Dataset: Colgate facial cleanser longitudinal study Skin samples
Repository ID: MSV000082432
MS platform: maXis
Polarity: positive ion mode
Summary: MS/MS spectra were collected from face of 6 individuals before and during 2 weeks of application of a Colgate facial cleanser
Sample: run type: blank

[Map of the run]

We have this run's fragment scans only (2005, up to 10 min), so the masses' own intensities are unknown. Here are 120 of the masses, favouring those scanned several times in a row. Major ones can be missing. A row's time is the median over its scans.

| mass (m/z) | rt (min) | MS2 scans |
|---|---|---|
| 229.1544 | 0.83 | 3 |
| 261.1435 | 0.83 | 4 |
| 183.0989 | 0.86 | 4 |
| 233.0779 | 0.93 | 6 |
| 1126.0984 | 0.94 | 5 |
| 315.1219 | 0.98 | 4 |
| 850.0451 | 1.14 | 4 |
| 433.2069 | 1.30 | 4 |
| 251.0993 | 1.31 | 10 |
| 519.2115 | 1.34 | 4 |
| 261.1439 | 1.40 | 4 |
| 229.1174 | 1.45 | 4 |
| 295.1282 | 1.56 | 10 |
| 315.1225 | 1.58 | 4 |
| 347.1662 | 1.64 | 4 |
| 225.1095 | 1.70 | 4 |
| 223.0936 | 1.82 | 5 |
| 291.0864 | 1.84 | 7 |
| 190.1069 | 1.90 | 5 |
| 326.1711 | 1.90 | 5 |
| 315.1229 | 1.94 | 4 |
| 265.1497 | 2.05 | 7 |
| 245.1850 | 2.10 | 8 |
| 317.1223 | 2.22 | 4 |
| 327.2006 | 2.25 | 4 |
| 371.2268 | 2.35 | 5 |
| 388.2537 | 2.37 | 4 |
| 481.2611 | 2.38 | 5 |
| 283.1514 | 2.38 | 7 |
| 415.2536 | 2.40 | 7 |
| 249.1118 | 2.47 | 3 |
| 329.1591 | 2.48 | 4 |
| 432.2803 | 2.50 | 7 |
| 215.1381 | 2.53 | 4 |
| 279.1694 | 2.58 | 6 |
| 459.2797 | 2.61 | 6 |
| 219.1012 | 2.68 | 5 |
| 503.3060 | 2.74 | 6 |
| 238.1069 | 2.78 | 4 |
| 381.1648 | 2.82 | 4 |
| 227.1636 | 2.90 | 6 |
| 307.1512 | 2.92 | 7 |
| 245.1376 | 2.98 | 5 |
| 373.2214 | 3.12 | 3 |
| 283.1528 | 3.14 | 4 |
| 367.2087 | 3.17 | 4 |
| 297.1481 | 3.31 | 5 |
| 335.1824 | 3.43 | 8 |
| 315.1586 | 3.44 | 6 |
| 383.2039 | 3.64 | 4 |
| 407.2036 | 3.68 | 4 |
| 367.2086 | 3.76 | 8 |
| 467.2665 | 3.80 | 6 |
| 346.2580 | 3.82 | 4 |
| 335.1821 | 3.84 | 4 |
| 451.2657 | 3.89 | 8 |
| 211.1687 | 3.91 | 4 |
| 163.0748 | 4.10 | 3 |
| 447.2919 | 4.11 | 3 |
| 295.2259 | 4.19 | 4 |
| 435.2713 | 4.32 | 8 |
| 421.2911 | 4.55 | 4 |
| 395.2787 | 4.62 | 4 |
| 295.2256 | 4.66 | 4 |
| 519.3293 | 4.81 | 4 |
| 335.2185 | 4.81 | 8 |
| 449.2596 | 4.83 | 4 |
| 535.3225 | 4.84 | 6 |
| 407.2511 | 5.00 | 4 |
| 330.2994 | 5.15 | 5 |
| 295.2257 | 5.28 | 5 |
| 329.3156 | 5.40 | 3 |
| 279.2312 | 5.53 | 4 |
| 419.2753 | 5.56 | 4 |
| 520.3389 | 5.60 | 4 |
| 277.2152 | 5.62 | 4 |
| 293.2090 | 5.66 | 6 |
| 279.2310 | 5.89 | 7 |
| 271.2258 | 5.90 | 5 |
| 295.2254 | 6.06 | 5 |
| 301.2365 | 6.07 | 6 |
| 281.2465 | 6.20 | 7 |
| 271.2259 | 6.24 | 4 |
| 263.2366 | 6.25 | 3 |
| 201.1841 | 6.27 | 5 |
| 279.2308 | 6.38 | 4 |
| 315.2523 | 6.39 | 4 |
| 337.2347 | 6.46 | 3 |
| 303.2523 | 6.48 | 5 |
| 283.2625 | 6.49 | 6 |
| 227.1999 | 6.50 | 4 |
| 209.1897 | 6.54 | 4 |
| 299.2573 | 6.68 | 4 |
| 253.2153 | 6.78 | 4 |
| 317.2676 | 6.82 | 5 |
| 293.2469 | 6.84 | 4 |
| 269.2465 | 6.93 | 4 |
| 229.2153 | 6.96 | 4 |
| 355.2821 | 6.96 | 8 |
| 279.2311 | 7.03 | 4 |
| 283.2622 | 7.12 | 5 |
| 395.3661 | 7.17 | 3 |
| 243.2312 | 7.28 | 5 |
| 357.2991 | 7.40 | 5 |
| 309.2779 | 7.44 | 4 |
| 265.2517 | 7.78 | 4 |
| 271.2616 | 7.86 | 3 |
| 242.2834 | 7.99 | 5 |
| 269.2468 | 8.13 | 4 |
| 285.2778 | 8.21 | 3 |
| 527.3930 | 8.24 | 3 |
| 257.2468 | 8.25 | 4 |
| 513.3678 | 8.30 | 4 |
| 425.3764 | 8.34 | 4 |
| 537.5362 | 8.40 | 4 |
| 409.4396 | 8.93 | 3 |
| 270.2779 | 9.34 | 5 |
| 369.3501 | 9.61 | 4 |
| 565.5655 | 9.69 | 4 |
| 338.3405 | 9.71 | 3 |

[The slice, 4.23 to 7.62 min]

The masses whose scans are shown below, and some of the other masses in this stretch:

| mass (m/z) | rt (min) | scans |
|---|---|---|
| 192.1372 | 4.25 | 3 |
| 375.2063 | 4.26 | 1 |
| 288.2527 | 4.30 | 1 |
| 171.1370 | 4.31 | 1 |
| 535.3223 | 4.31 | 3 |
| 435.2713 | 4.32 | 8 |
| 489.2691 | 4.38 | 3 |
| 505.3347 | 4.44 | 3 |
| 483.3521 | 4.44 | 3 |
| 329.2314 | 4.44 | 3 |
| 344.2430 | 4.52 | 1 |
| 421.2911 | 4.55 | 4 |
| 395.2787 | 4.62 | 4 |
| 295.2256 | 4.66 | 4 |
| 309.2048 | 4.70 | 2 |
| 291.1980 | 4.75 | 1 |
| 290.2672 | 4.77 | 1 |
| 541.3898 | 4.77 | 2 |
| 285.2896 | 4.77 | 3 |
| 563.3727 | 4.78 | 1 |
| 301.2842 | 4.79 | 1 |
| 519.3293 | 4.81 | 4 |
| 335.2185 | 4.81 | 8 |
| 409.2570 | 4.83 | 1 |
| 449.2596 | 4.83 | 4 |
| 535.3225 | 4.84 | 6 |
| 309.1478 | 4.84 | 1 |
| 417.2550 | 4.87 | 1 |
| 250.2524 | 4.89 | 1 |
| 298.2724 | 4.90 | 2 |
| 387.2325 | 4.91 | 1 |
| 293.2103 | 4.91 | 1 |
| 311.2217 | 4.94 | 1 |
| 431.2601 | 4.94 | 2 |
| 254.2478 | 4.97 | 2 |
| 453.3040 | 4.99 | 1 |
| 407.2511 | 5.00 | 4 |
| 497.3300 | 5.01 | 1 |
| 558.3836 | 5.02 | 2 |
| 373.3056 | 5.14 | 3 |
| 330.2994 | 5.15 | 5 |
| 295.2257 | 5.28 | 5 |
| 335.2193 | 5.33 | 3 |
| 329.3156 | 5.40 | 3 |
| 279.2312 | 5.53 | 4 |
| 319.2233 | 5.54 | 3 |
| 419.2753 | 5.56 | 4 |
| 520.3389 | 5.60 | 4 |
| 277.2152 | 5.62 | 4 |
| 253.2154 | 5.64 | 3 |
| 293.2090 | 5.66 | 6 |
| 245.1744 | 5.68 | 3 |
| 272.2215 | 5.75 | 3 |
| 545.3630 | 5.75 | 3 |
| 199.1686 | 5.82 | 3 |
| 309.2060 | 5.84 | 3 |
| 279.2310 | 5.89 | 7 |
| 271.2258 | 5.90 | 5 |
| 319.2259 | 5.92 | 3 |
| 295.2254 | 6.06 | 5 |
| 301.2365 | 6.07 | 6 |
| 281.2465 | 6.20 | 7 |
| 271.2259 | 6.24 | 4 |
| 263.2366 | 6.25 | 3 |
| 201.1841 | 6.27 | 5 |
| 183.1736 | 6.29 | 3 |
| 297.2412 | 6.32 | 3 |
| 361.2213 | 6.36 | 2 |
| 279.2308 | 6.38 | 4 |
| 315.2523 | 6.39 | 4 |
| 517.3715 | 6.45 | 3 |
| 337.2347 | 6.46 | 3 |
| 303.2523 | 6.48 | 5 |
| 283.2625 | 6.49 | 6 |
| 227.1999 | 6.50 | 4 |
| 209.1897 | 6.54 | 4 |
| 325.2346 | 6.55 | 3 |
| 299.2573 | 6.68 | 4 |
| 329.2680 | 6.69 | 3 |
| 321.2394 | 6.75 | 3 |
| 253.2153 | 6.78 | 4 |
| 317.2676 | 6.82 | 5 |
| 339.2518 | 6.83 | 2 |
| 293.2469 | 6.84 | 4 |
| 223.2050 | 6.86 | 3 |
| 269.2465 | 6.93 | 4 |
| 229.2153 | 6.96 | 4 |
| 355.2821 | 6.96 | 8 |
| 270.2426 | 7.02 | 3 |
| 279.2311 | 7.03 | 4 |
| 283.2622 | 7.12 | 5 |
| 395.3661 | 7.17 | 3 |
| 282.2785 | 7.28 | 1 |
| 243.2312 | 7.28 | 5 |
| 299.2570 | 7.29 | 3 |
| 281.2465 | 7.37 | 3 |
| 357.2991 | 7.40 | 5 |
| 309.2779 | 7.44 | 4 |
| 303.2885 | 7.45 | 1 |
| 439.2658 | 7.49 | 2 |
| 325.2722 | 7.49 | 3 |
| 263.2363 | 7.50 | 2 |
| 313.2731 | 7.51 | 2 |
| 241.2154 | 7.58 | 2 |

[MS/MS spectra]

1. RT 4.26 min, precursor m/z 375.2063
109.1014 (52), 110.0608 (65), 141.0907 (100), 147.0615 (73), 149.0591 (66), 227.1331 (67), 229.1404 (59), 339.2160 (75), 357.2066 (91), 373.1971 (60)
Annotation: By mass alone: 109.1014 C8H13+. Formula: undetermined. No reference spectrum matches.

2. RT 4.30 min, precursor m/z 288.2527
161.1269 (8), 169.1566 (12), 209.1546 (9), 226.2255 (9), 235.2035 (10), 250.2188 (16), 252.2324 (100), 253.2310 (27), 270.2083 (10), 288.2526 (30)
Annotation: Composition C16H34NO3+; not identified further.
Annotated peaks:
  252.2324 C16H30NO+ loss of 2 H2O
  288.2526 C16H34NO3+ (precursor)

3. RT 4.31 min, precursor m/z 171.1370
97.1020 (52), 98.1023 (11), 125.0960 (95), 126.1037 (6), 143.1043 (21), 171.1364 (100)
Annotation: Likely formula C10H18O2 ([M+H]+, ion C10H19O2+).
Annotated peaks:
  125.0960 C8H13O+ loss of C2H6O
  171.1364 C10H19O2+ (precursor)

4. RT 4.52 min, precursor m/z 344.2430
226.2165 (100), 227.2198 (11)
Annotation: Tentative composition C18H34NO5+.
Annotated peaks:
  226.2165 C14H28NO+ loss of C4H6O4
Chance of each structure for C18H33NO5 [M+H]+:
  O=C(CCCCO)CCCCC=CCCC1NC(CO)C(O)C1O, p=0.14
  O=C(CCCO)CCCCCC=CCCC1NC(CO)C(O)C1O, p=0.06
  O=C(CCCO)CCCCCCCCCC1=NC(CO)C(O)C1O, p=0.05
  something else, p=0.75

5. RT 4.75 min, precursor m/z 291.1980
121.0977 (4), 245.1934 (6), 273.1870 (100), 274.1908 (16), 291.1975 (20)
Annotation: Losses from the precursor: H2O to 273.1870. Tentative formulas, best first: C15H31O3S+ 0.58. Top candidate: [M+H]+ of C15H30O3S. If C15H31O3S+: fragment formulas: 273.1870 C15H29O2S+, 245.1934 C14H29OS+. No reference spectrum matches.

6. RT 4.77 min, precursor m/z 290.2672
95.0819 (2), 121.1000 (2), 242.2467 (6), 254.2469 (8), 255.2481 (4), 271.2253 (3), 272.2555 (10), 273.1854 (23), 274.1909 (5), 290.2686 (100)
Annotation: Tentative composition C16H36NO3+. This scan alone may not settle the call.

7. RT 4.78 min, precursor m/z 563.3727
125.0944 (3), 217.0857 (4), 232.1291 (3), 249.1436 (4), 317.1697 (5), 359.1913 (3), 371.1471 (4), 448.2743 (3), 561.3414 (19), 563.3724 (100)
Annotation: Tentative composition C27H56NaO10+. This ion alone may not settle the call.

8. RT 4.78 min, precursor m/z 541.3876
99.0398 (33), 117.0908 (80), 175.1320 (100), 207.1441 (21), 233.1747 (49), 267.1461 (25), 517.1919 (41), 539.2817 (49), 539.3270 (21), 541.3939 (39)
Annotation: Formula: undetermined. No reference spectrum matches.

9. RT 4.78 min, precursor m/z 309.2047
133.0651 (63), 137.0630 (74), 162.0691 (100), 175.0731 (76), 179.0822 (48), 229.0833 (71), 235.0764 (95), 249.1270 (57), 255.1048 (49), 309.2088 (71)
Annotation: Tentative composition C18H29O4+.

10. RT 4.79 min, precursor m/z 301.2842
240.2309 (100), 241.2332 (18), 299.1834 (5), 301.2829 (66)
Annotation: Likely formula C17H36N2O2 ([M+H]+, ion C17H37N2O2+). This scan alone may not settle the call.
Annotated peaks:
  240.2309 C15H30NO+ loss of C2H7NO
  301.2829 C17H37N2O2+ (precursor)
Chance of each structure for C17H36N2O2 [M+H]+:
  lauramidopropyl dimethylamine oxide, CCCCCCCCCCCC(=O)NCCC[N+](C)(C)[O-], p=0.45
  something else, p=0.55

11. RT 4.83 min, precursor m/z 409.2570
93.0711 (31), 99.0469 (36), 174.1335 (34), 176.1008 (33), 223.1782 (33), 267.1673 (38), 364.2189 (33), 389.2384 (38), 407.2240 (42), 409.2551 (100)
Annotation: Tentative composition C23H37O6+. Some main peaks are unassigned, so the spectrum may be mixed.

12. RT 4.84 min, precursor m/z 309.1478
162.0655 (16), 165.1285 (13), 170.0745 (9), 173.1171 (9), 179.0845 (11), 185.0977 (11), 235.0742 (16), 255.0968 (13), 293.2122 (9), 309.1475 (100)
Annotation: Tentative composition C20H21O3+.

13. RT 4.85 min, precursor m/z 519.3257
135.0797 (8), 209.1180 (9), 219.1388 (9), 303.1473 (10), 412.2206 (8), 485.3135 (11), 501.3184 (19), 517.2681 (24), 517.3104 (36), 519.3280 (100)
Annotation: Tentative composition C28H48NaO7+. This scan alone may not settle the call.

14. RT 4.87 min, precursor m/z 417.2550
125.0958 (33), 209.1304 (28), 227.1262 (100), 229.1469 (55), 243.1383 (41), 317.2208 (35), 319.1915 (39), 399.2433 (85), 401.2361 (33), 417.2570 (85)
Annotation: Losses from the precursor: H2O to 399.2433. Formula: undetermined. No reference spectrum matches.

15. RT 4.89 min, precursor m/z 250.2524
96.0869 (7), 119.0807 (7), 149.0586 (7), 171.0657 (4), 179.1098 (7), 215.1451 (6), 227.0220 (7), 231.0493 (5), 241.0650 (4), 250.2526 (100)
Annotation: Tentative composition C17H32N+. This scan alone may not settle the call.

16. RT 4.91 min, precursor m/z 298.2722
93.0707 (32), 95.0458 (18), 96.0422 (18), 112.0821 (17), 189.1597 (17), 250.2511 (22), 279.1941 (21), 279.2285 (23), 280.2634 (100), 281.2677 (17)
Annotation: Formula: undetermined. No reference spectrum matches.

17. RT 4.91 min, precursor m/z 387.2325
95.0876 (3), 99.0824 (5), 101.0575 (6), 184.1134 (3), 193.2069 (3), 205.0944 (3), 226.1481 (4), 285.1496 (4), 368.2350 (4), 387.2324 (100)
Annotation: Formula: undetermined. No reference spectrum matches.

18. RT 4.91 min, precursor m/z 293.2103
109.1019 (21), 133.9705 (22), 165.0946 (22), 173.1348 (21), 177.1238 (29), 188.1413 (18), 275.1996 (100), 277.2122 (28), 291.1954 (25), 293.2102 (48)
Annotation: Likely formula C18H28O3 ([M+H]+, ion C18H29O3+).

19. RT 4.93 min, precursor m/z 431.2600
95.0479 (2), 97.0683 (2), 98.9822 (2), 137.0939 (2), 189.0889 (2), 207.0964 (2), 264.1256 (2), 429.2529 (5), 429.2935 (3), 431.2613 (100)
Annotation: Tentative composition C20H40NaO8+. This ion alone may not settle the call.

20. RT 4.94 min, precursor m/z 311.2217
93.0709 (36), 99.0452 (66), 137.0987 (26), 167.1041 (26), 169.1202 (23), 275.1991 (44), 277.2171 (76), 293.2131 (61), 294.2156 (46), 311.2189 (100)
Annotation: Tentative composition C18H31O4+. This scan alone may not settle the call.

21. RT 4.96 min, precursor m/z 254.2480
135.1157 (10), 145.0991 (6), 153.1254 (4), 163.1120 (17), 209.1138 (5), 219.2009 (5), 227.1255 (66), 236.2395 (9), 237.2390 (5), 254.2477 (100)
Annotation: Composition C16H32NO+; not identified further. This scan alone may not settle the call.

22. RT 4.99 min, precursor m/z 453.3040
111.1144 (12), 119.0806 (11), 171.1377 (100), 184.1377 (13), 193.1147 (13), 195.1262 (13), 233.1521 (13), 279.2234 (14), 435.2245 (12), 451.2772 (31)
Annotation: Composition C22H45O9+; not identified further. This scan alone may not settle the call.

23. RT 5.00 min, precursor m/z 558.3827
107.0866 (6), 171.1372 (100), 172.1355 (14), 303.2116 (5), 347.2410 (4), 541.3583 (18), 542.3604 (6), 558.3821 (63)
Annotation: Tentative composition C26H56NO11+.
Annotated peaks:
  171.1372 C10H19O2+
  303.2116 C23H27+
  541.3583 C26H53O11+ loss of NH3
  558.3821 C26H56NO11+ (precursor)

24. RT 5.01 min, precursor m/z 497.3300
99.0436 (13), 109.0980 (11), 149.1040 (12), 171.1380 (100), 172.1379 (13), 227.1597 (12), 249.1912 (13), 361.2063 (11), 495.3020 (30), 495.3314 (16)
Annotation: Tentative composition C24H49O10+. This scan alone may not settle the call.

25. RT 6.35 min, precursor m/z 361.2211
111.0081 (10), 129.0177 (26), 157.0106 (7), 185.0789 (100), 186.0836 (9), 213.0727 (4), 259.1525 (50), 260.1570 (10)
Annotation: Level 2: Tributyl citrate | C18H32O7 | [M+H]+ | CCCCOC(=O)CC(O)(CC(=O)OCCCC)C(=O)OCCCC. Compound class: Organic acids and derivatives > Carboxylic acids and derivatives.
Annotated peaks:
  111.0081 C5H3O3+
  129.0177 C5H5O4+
  259.1525 C13H23O5+ loss of C5H10O2

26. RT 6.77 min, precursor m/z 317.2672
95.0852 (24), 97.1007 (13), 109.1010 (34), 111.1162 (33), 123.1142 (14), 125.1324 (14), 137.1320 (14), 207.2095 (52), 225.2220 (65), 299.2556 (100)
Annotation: Probably MG 15:0, C18H36O4, as [M+H]+.
Annotated peaks:
  95.0852 C7H11+
  97.1007 C7H13+
  109.1010 C8H13+
  111.1162 C8H15+
  125.1324 C9H17+ loss of C9H20O4
  137.1320 C10H17+
  207.2095 C15H27+
  225.2220 C15H29O+ loss of C3H8O3
  299.2556 C18H35O3+ loss of H2O

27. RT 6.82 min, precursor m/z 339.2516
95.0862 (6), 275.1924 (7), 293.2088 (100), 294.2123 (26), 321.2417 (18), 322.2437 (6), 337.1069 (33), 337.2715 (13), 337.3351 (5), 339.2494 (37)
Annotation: Comes out with scan 26, and together they fit one molecule, C18H36O4, as [M+H]+ there and [M+Na]+ here. From this scan alone: Composition C20H35O4+; not identified further.
Annotated peaks:
  95.0862 C7H11+
  293.2088 C18H29O3+ loss of C2H6O
  321.2417 C20H33O3+ loss of H2O
  339.2494 C20H35O4+ (precursor)

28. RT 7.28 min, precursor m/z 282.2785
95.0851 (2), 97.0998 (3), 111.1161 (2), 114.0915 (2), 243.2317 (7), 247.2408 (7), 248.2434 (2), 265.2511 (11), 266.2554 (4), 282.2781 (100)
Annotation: [M+H]+ of FA 18:1 amide, C18H35NO.
Annotated peaks:
  95.0851 C7H11+ loss of C11H25NO
  111.1161 C8H15+ loss of C10H21NO
  114.0915 C6H12NO+ loss of C12H24
  247.2408 C18H31+ loss of H2O + NH3
  265.2511 C18H33O+ loss of NH3
  282.2781 C18H36NO+ (precursor)

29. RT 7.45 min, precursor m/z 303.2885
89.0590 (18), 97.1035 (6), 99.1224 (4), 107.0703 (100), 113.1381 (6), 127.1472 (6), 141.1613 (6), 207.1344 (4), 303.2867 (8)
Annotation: Likely formula C18H38O3 ([M+H]+, ion C18H39O3+).
Annotated peaks:
  107.0703 C4H11O3+ loss of C14H28
  127.1472 C9H19+ loss of C9H20O3
  303.2867 C18H39O3+ (precursor)
Chance of each structure for C18H38O3 [M+H]+:
  2-(2-tetradecoxyethoxy)ethanol, CCCCCCCCCCCCCCOCCOCCO, p=0.52
  something else, p=0.48

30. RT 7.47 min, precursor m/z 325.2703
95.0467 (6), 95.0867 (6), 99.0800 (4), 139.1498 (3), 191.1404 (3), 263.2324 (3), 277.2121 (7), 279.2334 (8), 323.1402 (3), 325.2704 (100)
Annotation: Comes out with scan 29, and the two masses fit one molecule, C18H38O3, as [M+H]+ there and [M+Na]+ here. The ion is then C18H38NaO3+.

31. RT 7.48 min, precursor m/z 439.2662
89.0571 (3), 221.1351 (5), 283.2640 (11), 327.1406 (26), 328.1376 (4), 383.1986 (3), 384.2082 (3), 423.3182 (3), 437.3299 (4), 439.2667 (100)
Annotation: Tentative composition C22H40NaO7+.
Annotated peaks:
  283.2640 C18H35O2+ loss of C4H5NaO5
  327.1406 C14H24NaO7+ loss of C8H16
  439.2667 C22H40NaO7+ (precursor)

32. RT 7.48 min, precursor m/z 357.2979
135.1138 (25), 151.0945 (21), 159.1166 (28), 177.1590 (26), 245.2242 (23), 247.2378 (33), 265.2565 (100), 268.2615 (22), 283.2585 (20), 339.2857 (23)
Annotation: Tentative composition C21H41O4+. Some main peaks are unassigned, so the spectrum may be mixed.

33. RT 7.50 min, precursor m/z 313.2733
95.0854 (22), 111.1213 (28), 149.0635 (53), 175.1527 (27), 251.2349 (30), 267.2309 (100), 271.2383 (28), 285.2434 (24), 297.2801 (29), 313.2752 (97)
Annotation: Tentative composition C19H37O3+.

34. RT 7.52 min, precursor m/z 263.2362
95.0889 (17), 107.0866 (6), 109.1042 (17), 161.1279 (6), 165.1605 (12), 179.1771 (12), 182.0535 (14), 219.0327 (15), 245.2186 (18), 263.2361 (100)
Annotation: Tentative composition C18H31O+. Possibly formed in the source.

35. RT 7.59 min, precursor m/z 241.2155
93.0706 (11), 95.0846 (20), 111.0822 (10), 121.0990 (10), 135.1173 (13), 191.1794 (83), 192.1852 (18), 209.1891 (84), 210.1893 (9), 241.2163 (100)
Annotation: Likely formula C15H28O2 ([M+H]+, ion C15H29O2+). This scan alone may not settle the call.
Annotated peaks:
  93.0706 C7H9+
  95.0846 C7H11+ loss of C8H18O2
  191.1794 C14H23+
  209.1891 C14H25O+ loss of CH4O
  241.2163 C15H29O2+ (precursor)

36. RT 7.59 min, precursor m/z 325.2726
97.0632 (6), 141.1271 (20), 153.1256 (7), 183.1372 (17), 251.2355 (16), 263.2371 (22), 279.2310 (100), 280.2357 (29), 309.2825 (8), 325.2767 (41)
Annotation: Appears at about the same time as scan 29, and together they fit one molecule, C18H38O3, as [M+H]+ there and [M+Na]+ here. Going by this scan only: Tentatively the lipid FA 18:2;O ethyl ester (C20H36O3, [M+H]+).
Annotated peaks:
  141.1271 C9H17O+ loss of C11H20O2
  183.1372 C11H19O2+ loss of C9H18O
  251.2355 C17H31O+ loss of C3H6O2
  263.2371 C18H31O+ loss of C2H6O2
  279.2310 C18H31O2+ loss of C2H6O
  325.2767 C20H37O3+ (precursor)

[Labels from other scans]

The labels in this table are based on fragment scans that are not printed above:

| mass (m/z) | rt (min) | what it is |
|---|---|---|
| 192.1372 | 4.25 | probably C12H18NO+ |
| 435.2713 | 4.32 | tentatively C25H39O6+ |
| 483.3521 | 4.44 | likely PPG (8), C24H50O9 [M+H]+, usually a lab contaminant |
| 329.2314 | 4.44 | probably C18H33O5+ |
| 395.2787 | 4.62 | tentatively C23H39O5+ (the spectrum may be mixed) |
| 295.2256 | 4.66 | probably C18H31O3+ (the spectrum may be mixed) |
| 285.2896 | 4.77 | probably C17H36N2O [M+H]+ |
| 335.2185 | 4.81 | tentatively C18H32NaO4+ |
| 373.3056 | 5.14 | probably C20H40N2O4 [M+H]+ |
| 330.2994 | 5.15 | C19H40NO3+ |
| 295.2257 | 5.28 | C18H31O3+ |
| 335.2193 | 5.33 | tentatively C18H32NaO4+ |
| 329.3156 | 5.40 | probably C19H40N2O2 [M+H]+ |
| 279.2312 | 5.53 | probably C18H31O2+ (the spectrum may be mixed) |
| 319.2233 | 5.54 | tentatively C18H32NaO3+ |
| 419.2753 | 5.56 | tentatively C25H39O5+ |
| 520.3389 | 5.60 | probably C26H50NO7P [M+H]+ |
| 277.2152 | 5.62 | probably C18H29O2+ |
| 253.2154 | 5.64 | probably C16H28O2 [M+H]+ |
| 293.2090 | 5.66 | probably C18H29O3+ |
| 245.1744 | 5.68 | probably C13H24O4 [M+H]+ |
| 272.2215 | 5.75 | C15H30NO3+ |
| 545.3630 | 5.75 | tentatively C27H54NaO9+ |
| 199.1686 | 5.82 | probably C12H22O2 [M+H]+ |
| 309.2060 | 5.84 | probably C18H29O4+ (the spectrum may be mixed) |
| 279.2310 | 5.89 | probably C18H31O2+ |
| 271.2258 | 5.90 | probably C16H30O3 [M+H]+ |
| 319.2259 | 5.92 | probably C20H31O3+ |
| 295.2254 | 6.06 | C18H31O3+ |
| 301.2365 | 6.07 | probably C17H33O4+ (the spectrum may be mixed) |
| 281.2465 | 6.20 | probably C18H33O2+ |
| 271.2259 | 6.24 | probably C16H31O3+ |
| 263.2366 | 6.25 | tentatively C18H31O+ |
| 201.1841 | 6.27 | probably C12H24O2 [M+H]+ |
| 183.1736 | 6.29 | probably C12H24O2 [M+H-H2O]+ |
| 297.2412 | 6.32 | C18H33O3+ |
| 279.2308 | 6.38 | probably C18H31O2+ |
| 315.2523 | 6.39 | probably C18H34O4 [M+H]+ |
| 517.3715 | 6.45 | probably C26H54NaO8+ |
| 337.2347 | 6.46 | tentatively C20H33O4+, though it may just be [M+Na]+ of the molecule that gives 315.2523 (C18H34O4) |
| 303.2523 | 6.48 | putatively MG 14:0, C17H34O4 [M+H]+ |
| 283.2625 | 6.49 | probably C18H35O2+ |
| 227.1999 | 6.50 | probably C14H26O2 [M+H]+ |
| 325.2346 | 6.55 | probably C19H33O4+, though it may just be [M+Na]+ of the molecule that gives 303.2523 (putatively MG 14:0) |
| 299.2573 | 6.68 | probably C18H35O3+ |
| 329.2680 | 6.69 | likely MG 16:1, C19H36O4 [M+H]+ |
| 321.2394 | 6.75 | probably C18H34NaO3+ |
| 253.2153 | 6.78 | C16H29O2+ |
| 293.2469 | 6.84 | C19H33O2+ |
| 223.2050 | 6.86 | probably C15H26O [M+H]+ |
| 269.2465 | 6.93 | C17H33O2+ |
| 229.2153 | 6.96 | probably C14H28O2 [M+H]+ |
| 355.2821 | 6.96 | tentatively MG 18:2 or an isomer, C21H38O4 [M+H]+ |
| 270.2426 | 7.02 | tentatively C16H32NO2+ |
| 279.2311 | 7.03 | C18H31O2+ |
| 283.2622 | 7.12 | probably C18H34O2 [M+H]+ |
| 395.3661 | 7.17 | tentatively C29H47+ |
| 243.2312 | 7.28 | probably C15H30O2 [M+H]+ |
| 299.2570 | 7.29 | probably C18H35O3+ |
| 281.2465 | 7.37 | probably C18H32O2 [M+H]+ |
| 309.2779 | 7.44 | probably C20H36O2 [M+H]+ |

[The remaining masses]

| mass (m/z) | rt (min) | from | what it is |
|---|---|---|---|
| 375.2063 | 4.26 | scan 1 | unassigned |
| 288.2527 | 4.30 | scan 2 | C16H34NO3+ |
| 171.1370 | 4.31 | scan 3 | probably C10H18O2 [M+H]+ |
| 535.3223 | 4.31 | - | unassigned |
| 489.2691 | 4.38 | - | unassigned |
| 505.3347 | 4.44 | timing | probably [M+Na]+ of the molecule that gives 483.3521 (likely PPG (8)), usually a lab contaminant |
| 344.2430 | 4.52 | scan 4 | tentatively C18H34NO5+ |
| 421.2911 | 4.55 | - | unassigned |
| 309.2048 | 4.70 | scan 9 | tentatively C18H29O4+ |
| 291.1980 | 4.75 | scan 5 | unassigned |
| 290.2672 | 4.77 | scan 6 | tentatively C16H36NO3+ |
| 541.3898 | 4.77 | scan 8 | unassigned |
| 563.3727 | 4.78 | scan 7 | tentatively C27H56NaO10+ |
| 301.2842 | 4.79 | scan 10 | probably C17H36N2O2 [M+H]+ |
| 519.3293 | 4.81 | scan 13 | tentatively C28H48NaO7+ |
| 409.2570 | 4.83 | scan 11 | tentatively C23H37O6+ (the spectrum may be mixed) |
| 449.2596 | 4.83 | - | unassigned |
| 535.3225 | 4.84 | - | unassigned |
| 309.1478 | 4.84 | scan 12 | tentatively C20H21O3+ |
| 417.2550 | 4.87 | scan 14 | unassigned |
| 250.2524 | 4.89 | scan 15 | tentatively C17H32N+ |
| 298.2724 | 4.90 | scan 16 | unassigned |
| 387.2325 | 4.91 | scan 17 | unassigned |
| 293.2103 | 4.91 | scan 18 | probably C18H28O3 [M+H]+ |
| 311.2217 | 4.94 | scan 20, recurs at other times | tentatively C18H31O4+ (perhaps background, or a peak's tail) |
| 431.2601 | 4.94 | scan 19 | tentatively C20H40NaO8+ |
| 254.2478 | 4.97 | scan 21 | probably C16H32NO+ |
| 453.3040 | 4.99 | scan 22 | probably C22H45O9+, in a PEG-type series, so probably a contaminant |
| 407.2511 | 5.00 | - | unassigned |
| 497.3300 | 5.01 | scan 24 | tentatively C24H49O10+, in a PEG-type series, so probably a contaminant |
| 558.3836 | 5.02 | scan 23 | tentatively C26H56NO11+ |
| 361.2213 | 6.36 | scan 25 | putatively Tributyl citrate, C18H32O7 [M+H]+, usually a lab contaminant |
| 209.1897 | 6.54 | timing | probably [M+H-H2O]+ of the molecule that gives 227.1999 (C14H26O2) |
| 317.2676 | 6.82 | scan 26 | likely MG 15:0, C18H36O4 [M+H]+ |
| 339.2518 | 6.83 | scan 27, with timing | C20H35O4+, though it may just be [M+Na]+ of the molecule that gives 317.2676 (likely MG 15:0) |
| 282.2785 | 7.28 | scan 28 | FA 18:1 amide, C18H35NO [M+H]+, usually a lab contaminant |
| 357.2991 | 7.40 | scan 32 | tentatively C21H41O4+ (the spectrum may be mixed) |
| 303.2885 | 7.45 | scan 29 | probably C18H38O3 [M+H]+, in a PEG-type series, so probably a contaminant |
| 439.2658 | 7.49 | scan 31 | tentatively C22H40NaO7+ |
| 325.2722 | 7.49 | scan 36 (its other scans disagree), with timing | tentatively FA 18:2;O ethyl ester, C20H36O3 [M+H]+, though it may just be [M+Na]+ of the molecule that gives 303.2885 (C18H38O3) |
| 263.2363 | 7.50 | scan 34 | tentatively C18H31O+ |
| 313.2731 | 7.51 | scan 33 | tentatively C19H37O3+ |
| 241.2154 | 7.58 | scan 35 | probably C15H28O2 [M+H]+ |

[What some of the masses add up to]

- At 4.44 min, 2 masses probably come from one molecule, likely PPG (8) (C24H50O9), usually a lab contaminant: 483.3521 [M+H]+ and 505.3347 [M+Na]+.
- At 6.50 min, 2 masses probably come from one molecule, C14H26O2: 227.1999 [M+H]+ and 209.1897 [M+H-H2O]+.